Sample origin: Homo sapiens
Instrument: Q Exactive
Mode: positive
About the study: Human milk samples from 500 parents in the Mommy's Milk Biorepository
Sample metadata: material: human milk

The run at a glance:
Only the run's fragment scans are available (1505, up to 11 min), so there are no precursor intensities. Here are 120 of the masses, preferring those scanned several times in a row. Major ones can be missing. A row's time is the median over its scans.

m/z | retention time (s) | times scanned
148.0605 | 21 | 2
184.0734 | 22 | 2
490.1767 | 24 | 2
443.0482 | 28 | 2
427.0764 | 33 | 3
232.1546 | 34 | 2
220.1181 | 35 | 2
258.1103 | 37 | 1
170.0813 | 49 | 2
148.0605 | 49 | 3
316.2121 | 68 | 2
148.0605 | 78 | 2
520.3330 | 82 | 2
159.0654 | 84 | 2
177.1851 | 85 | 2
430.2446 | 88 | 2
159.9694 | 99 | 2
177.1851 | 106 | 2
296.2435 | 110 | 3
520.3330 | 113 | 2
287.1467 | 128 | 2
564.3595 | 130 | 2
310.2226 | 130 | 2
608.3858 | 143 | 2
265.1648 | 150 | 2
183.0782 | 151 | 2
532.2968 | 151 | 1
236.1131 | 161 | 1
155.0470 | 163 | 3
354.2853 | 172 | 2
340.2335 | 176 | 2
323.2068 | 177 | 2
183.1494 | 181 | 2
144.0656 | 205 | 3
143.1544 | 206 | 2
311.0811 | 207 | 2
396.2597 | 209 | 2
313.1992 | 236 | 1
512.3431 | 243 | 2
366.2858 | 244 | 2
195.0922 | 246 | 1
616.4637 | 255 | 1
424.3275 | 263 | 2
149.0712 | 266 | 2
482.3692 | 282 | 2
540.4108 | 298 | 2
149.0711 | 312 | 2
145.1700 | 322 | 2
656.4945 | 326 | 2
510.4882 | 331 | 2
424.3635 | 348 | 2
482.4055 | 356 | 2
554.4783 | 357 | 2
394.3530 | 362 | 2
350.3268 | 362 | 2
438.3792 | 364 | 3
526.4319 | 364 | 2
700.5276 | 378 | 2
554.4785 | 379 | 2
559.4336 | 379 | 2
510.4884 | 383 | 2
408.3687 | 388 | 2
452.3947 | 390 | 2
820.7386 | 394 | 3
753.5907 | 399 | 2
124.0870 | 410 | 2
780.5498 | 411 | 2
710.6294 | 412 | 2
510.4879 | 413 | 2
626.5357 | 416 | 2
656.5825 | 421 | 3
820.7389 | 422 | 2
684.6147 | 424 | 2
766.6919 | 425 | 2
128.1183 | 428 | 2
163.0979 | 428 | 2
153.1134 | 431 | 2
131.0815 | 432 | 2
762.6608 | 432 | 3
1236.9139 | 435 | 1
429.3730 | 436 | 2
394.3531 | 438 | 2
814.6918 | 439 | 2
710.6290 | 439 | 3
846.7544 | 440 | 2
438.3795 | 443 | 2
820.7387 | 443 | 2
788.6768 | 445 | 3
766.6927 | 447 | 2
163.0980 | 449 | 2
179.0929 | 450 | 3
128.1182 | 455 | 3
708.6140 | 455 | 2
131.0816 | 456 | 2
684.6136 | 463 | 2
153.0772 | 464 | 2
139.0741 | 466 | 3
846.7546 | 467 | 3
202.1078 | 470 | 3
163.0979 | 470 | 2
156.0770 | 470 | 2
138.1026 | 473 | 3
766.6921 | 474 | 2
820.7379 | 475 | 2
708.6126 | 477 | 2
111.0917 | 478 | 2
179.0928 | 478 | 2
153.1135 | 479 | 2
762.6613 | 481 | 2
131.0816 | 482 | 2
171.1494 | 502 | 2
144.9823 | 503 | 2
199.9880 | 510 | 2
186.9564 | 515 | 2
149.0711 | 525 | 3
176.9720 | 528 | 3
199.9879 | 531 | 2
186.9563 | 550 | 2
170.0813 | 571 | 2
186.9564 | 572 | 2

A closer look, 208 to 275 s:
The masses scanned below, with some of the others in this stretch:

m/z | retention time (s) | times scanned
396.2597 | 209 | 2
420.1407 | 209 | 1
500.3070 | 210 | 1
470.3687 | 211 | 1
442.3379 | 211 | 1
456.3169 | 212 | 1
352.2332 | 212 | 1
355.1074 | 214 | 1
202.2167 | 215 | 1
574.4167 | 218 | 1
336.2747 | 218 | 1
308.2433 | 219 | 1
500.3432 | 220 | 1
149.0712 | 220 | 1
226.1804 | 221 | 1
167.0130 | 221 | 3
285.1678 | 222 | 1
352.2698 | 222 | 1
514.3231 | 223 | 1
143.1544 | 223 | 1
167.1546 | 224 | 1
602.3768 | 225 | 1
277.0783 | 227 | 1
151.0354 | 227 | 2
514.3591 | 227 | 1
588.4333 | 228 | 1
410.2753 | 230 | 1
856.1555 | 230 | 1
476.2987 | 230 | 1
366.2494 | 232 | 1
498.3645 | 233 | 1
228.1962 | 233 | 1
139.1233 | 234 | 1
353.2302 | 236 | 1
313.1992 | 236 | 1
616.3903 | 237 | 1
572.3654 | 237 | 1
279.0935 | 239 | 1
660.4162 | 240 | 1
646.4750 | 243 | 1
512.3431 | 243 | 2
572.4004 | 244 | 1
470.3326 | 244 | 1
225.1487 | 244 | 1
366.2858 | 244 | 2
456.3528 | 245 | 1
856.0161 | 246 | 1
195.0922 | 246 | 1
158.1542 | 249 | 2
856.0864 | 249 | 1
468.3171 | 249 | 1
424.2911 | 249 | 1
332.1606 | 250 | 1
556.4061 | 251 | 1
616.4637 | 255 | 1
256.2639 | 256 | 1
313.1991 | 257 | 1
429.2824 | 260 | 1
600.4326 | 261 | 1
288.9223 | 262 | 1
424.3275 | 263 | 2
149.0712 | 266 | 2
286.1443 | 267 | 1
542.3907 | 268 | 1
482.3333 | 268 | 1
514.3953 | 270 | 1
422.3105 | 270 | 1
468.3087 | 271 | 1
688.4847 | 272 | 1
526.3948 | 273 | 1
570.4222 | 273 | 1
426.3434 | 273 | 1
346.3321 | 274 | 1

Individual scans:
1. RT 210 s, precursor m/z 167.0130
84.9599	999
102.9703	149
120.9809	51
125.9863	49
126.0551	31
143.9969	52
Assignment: Likely inorganic or metal-containing ion.

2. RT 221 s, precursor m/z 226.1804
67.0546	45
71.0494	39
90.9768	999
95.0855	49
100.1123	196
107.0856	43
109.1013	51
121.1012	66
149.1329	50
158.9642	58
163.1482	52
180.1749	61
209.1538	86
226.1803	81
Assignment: Best ion formula, uncertain: C13H24NO2+. Much of the strong signal is not assigned to this ion.

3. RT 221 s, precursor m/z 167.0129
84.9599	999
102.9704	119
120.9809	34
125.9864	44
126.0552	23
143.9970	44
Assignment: Likely inorganic or metal-containing ion.

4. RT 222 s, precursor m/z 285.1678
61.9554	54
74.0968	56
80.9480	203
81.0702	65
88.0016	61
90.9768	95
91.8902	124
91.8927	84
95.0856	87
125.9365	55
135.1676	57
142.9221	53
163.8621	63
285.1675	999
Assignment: Small ions: 95.0856 C7H11+, 81.0702 C6H9+, 74.0968 C4H12N+.

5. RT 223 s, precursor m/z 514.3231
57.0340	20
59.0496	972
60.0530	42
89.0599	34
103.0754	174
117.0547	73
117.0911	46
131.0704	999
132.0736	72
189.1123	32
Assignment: Ion C23H48NO11+, likely [M+NH4]+ of C23H44O11; structure open.
Fragment ions:
- 131.0704 C6H11O3+
- 117.0911 C6H13O2+
- 117.0547 C5H9O3+
- 103.0754 C5H11O2+
- 59.0496 C3H7O+

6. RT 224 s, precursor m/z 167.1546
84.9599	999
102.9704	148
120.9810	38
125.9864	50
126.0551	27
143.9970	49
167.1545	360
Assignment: Best ion formula, uncertain: C10H19N2+. This ion alone may not settle the call. Much of the strong signal is not assigned to this ion.

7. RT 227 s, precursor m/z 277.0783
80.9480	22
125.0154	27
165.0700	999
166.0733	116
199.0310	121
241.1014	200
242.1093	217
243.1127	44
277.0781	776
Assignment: [M+H-H2O]+ of C19H15ClO; best candidate, uncertain: (2-Chlorophenyl)diphenylmethanol, OC(c1ccccc1)(c1ccccc1)c1ccccc1Cl.
Fragment ions:
- 277.0781 C19H14Cl+ (precursor)
- 242.1093 C19H14+•
- 241.1014 C19H13+
- 199.0310 C13H8Cl+
- 165.0700 C13H9+
Structure candidates for C19H15ClO [M+H-H2O]+, most likely first:
- 0.69 (2-Chlorophenyl)diphenylmethanol, OC(c1ccccc1)(c1ccccc1)c1ccccc1Cl
- 0.03 (4-chlorophenyl)-diphenylmethanol, OC(c1ccccc1)(c1ccccc1)c1ccc(Cl)cc1
- 0.28 something else

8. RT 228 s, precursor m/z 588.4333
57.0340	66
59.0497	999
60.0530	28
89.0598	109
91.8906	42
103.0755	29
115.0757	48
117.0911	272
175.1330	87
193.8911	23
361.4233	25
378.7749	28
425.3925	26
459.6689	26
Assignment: Best ion formula, uncertain: C28H62NO11+.
Fragment ions:
- 175.1330 C9H19O3+
- 117.0911 C6H13O2+
- 115.0757 C6H11O2+
- 89.0598 C4H9O2+
- 59.0497 C3H7O+
- 57.0340 C3H5O+
Structure candidates for C28H58O11 [M+NH4]+, most likely first:
- 0.10 COCC(O)COC(C)COC(C)COC(C)COC(C)COC(C)COC(C)COC(C)COC(C)CO
- 0.05 CC(O)COC(C)COC(C)COC(C)COC(C)COC(C)COC(C)COC(C)COC(C)COCO (in silico)
- 0.85 something else

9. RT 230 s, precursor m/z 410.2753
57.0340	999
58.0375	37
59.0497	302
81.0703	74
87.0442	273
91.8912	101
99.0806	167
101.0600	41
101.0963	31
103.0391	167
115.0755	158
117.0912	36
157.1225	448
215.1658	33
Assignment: Small ions: 157.1225 C9H17O2+, 115.0755 C6H11O2+, 103.0391 C4H7O3+, 99.0806 C6H11O+, 87.0442 C4H7O2+, 81.0703 C6H9+, 59.0497 C3H7O+.

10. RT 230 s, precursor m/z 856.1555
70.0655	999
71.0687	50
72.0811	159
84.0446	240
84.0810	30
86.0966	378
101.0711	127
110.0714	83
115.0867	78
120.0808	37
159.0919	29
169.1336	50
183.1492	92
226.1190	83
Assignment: Small ions: 115.0867 C5H11N2O+, 110.0714 C5H8N3+, 101.0711 C4H9N2O+, 86.0966 C5H12N+, 84.0446 C4H6NO+, 72.0811 C4H10N+, 70.0655 C4H8N+. Often a marker: 86.0966 (leucine or isoleucine immonium), 84.0446 (glutamate or glutamine fragment), 70.0655 (proline immonium); isomers are possible.

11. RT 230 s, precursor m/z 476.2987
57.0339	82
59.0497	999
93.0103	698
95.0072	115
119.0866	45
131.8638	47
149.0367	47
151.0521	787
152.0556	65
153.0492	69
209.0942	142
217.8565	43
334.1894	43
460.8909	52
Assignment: Formula candidates: C20H47NO9P+, score 0.09. Small ions: 59.0497 C3H7O+, 57.0339 C3H5O+.

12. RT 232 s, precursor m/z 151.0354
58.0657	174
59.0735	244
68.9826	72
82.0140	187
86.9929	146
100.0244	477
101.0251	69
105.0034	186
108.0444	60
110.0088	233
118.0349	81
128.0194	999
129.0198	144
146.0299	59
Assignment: Probably not a sample metabolite as such: magnesium adduct ion, MgC5H7N2O2+. A better scan would help confirm this.

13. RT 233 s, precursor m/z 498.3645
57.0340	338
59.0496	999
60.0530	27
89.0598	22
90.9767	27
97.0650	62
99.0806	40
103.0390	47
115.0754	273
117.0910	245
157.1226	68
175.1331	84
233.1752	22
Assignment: Ion C24H52NO9+, likely [M+NH4]+ of C24H48O9; structure open.
Fragment ions:
- 175.1331 C9H19O3+
- 157.1226 C9H17O2+
- 117.0910 C6H13O2+
- 115.0754 C6H11O2+
- 103.0390 C4H7O3+
- 99.0806 C6H11O+
- 97.0650 C6H9O+
- 59.0496 C3H7O+
- 57.0340 C3H5O+

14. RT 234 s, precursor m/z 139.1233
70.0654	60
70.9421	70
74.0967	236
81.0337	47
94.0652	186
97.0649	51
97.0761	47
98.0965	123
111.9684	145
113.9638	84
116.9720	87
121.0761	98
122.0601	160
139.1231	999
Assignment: Best ion formula, uncertain: C8H15N2+.

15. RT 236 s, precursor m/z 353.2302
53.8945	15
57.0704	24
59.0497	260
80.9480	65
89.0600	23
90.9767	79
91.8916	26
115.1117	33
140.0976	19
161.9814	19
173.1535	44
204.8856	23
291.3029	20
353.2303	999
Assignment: Best ion formula, uncertain: C18H34NaO5+. This ion alone may not settle the call.
Fragment ions:
- 353.2303 C18H34NaO5+ (precursor)
- 173.1535 C10H21O2+
- 115.1117 C7H15O+
- 59.0497 C3H7O+
- 57.0704 C4H9+

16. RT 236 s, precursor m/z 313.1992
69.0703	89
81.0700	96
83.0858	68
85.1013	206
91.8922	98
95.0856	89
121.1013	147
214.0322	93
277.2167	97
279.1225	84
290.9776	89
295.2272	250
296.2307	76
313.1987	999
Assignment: Small ions: 121.1013 C9H13+, 95.0856 C7H11+, 85.1013 C6H13+, 83.0858 C6H11+, 81.0700 C6H9+, 69.0703 C5H9+.

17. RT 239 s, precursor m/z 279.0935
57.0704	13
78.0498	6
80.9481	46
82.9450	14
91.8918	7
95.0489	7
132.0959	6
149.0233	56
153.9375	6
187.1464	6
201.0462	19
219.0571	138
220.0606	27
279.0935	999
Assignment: Best ion formula, uncertain: C18H16OP+.

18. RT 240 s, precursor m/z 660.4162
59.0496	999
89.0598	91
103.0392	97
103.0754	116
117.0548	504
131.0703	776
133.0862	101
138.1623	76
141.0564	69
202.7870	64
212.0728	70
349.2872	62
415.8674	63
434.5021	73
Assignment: Ion C30H62NO14+, likely [M+NH4]+ of C30H58O14; structure open. Likely class: Carboxylic acids and derivatives.
Fragment ions:
- 133.0862 C6H13O3+
- 131.0703 C6H11O3+
- 117.0548 C5H9O3+
- 103.0754 C5H11O2+
- 103.0392 C4H7O3+
- 89.0598 C4H9O2+
- 59.0496 C3H7O+
Structure candidates for C30H58O14 [M+NH4]+, most likely first:
- 0.28 CCOC(=O)CCOCCOCCOCCOCCOCCOCCOCCOCCOCCOCCC(=O)OC(C)(C)C
- 0.06 CCOC(=O)CCOCCOCCOCCOCCOCCOCCOCCOCCOCCOCCOC1CCCCO1
- 0.05 CC(C)(C)OC(=O)COCCOCCOCCOCCOCCOCCOCCOCCOCCOCC(=O)OC(C)(C)C
- 0.61 something else

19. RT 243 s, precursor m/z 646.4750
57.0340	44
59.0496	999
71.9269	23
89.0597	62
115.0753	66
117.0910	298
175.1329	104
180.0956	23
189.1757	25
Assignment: Small ions: 117.0910 C6H13O2+, 115.0753 C6H11O2+, 89.0597 C4H9O2+, 59.0496 C3H7O+.

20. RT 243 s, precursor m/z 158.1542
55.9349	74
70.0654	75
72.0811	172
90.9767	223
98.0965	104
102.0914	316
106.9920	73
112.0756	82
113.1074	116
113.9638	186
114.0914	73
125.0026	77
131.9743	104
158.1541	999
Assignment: Ion C9H20NO+, likely [M+H]+ of C9H19NO; structure open.

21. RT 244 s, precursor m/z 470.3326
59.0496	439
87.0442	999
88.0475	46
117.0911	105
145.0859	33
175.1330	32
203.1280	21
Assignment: Ion C22H48NO9+, likely [M+NH4]+ of C22H44O9; structure open.
Fragment ions:
- 117.0911 C6H13O2+
- 87.0442 C4H7O2+
- 59.0496 C3H7O+

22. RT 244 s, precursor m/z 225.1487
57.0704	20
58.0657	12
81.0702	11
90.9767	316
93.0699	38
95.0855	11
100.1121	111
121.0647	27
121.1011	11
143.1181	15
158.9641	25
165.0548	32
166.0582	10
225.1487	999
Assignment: Ion C13H21O3+, likely [M+H]+ of C13H20O3; structure open.

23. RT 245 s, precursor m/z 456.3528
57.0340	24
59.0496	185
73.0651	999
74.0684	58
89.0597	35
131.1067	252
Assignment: [M+NH4]+ of C22H46O8; a weak lead is COCC(C)OCC(C)OCC(C)OCC(C)OCC(C)OCC(C)OCC(C)O or something close to it. Likely class: Organooxygen compounds.
Fragment ions:
- 131.1067 C7H15O2+
- 73.0651 C4H9O+
- 59.0496 C3H7O+
Structure candidates for C22H46O8 [M+NH4]+, most likely first:
- 0.41 COCC(C)OCC(C)OCC(C)OCC(C)OCC(C)OCC(C)OCC(C)O
- 0.12 COC(C)COC(C)COC(C)COC(C)COC(C)COC(C)COC(C)CO
- 0.47 something else

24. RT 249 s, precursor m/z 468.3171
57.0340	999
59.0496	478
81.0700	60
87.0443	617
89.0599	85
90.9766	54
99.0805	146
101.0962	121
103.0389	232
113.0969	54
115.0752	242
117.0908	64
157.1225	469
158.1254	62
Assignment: Formula candidates: C22H46NO9+, score 0.80. If right, neutral C22H42O9, [M+NH4]+. Under C22H46NO9+: assigned ions: 157.1225 C9H17O2+, 117.0908 C6H13O2+, 115.0752 C6H11O2+, 113.0969 C7H13O+, 103.0389 C4H7O3+, 101.0962 C6H13O+, 99.0805 C6H11O+, 89.0599 C4H9O2+, 87.0443 C4H7O2+, 81.0700 C6H9+, 59.0496 C3H7O+, 57.0340 C3H5O+.

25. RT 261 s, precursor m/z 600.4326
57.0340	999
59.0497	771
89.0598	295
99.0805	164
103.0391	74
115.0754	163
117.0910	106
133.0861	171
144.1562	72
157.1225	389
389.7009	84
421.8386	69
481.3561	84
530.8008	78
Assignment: Ion C29H62NO11+, likely [M+NH4]+ of C29H58O11; structure open.
Fragment ions:
- 157.1225 C9H17O2+
- 133.0861 C6H13O3+
- 117.0910 C6H13O2+
- 115.0754 C6H11O2+
- 103.0391 C4H7O3+
- 99.0805 C6H11O+
- 89.0598 C4H9O2+
- 59.0497 C3H7O+
- 57.0340 C3H5O+

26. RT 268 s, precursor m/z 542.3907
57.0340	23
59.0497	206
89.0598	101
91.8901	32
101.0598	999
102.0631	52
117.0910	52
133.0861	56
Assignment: Ion C26H56NO10+, likely [M+NH4]+ of C26H52O10; structure open. Likely class: Carboxylic acids and derivatives.
Fragment ions:
- 133.0861 C6H13O3+
- 117.0910 C6H13O2+
- 101.0598 C5H9O2+
- 89.0598 C4H9O2+
- 59.0497 C3H7O+
Structure candidates for C26H52O10 [M+NH4]+, most likely first:
- 0.15 CC(=O)OCC(C)OCC(C)OCC(C)OCC(C)OCC(C)OCC(C)OCC(C)OCC(C)O (in silico)
- 0.09 CC(=O)OCCCOCCCOCCCOCCCOCCCOCCCOCCCOCCCO
- 0.03 CC(=O)OC(C)COC(C)COC(C)COC(C)COC(C)COC(C)COC(C)COC(C)CO (in silico)
- 0.73 something else

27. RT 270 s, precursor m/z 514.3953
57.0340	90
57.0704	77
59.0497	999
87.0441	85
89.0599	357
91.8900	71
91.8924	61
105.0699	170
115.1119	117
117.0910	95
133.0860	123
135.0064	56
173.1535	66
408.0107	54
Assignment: Small ions: 173.1535 C10H21O2+, 133.0860 C6H13O3+, 117.0910 C6H13O2+, 115.1119 C7H15O+, 105.0699 C8H9+, 89.0599 C4H9O2+, 87.0441 C4H7O2+, 59.0497 C3H7O+, 57.0340 C3H5O+. Often a marker: 89.0599 (polyethylene glycol unit); isomers are possible.

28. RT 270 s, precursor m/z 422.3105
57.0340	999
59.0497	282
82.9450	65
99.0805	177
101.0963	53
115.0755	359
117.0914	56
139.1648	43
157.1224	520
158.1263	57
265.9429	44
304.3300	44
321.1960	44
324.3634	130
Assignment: Ion C21H44NO7+, likely [M+NH4]+ of C21H40O7; structure open.
Fragment ions:
- 157.1224 C9H17O2+
- 117.0914 C6H13O2+
- 115.0755 C6H11O2+
- 101.0963 C6H13O+
- 99.0805 C6H11O+
- 59.0497 C3H7O+
- 57.0340 C3H5O+

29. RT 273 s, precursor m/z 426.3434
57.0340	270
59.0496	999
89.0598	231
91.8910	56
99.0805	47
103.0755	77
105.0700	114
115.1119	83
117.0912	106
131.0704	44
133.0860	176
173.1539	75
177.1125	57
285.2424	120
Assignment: Ion C21H48NO7+, likely [M+NH4]+ of C21H44O7; structure open.
Fragment ions:
- 177.1125 C8H17O4+
- 173.1539 C10H21O2+
- 133.0860 C6H13O3+
- 131.0704 C6H11O3+
- 117.0912 C6H13O2+
- 115.1119 C7H15O+
- 105.0700 C8H9+
- 103.0755 C5H11O2+
- 99.0805 C6H11O+
- 89.0598 C4H9O2+
- 59.0496 C3H7O+
- 57.0340 C3H5O+

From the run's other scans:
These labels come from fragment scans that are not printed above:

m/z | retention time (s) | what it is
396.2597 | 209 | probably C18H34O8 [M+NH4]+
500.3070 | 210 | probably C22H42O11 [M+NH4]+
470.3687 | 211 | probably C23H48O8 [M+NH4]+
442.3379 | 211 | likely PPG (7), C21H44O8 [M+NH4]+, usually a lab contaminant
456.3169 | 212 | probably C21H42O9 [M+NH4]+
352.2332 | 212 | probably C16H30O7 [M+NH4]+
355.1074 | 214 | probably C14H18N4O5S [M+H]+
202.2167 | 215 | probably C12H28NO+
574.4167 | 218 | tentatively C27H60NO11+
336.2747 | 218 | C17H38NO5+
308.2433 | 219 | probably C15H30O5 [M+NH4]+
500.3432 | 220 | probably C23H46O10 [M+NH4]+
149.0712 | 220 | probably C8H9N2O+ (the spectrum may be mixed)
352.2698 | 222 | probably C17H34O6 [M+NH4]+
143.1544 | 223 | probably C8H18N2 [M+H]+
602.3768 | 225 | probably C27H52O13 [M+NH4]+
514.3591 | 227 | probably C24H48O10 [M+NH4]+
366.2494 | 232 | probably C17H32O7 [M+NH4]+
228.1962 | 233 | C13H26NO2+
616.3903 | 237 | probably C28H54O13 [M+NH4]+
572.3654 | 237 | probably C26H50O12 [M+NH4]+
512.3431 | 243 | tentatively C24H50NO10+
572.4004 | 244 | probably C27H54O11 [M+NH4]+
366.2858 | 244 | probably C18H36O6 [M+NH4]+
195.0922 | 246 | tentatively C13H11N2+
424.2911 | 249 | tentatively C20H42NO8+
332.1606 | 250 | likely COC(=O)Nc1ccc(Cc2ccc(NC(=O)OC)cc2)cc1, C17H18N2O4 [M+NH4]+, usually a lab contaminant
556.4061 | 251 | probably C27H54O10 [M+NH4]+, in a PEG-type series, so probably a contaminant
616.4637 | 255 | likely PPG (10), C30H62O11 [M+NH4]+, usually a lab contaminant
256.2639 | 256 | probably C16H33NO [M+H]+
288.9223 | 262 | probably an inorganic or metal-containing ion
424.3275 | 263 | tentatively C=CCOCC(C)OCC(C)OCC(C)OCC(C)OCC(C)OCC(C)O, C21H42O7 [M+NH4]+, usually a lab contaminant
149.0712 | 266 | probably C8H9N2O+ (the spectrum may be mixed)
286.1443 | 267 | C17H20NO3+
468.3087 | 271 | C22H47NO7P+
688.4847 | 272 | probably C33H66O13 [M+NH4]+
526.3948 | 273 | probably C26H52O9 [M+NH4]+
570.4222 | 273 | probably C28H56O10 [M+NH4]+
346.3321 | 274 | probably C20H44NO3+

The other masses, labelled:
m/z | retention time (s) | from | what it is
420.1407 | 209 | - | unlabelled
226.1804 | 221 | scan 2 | tentatively C13H24NO2+ (the spectrum may be mixed)
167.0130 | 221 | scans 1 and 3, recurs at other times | probably an inorganic or metal-containing ion (perhaps background, or a peak's tail)
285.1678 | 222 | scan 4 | unlabelled
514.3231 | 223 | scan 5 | probably C23H44O11 [M+NH4]+
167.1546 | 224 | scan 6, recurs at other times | tentatively C10H19N2+ (the spectrum may be mixed) (perhaps background, or a peak's tail)
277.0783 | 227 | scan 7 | tentatively (2-Chlorophenyl)diphenylmethanol, C19H15ClO [M+H-H2O]+
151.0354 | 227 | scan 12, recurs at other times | probably a magnesium adduct ion (perhaps background, or a peak's tail)
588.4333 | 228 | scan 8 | tentatively C28H62NO11+
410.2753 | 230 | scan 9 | unlabelled
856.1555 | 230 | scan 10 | unlabelled
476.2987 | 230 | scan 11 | unlabelled
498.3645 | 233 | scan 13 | probably C24H48O9 [M+NH4]+
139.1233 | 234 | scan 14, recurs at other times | tentatively C8H15N2+ (perhaps background, or a peak's tail)
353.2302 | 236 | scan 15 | tentatively C18H34NaO5+
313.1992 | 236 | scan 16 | unlabelled
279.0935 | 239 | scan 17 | tentatively C18H16OP+
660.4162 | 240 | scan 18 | probably C30H58O14 [M+NH4]+
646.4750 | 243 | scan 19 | unlabelled
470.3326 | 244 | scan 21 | probably C22H44O9 [M+NH4]+
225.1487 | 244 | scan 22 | probably C13H20O3 [M+H]+
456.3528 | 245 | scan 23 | tentatively COCC(C)OCC(C)OCC(C)OCC(C)OCC(C)OCC(C)OCC(C)O or an isomer, C22H46O8 [M+NH4]+, usually a lab contaminant
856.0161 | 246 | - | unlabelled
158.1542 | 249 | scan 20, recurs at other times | probably C9H19NO [M+H]+ (perhaps background, or a peak's tail)
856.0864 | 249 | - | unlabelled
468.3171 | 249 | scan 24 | unlabelled
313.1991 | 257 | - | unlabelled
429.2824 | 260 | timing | probably [M+Na]+ of the molecule that gives 424.3275 (tentatively C=CCOCC(C)OCC(C)OCC(C)OCC(C)OCC(C)OCC(C)O), usually a lab contaminant
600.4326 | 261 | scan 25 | probably C29H58O11 [M+NH4]+, in a PEG-type series, so probably a contaminant
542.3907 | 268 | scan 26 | probably C26H52O10 [M+NH4]+
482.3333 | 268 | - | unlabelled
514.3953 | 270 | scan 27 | unlabelled
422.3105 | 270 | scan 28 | probably C21H40O7 [M+NH4]+
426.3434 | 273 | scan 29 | probably C21H44O7 [M+NH4]+

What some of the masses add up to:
- At 263 s, 2 masses probably come from one molecule, tentatively C=CCOCC(C)OCC(C)OCC(C)OCC(C)OCC(C)OCC(C)O (C21H42O7), usually a lab contaminant: 424.3275 [M+NH4]+ and 429.2824 [M+Na]+.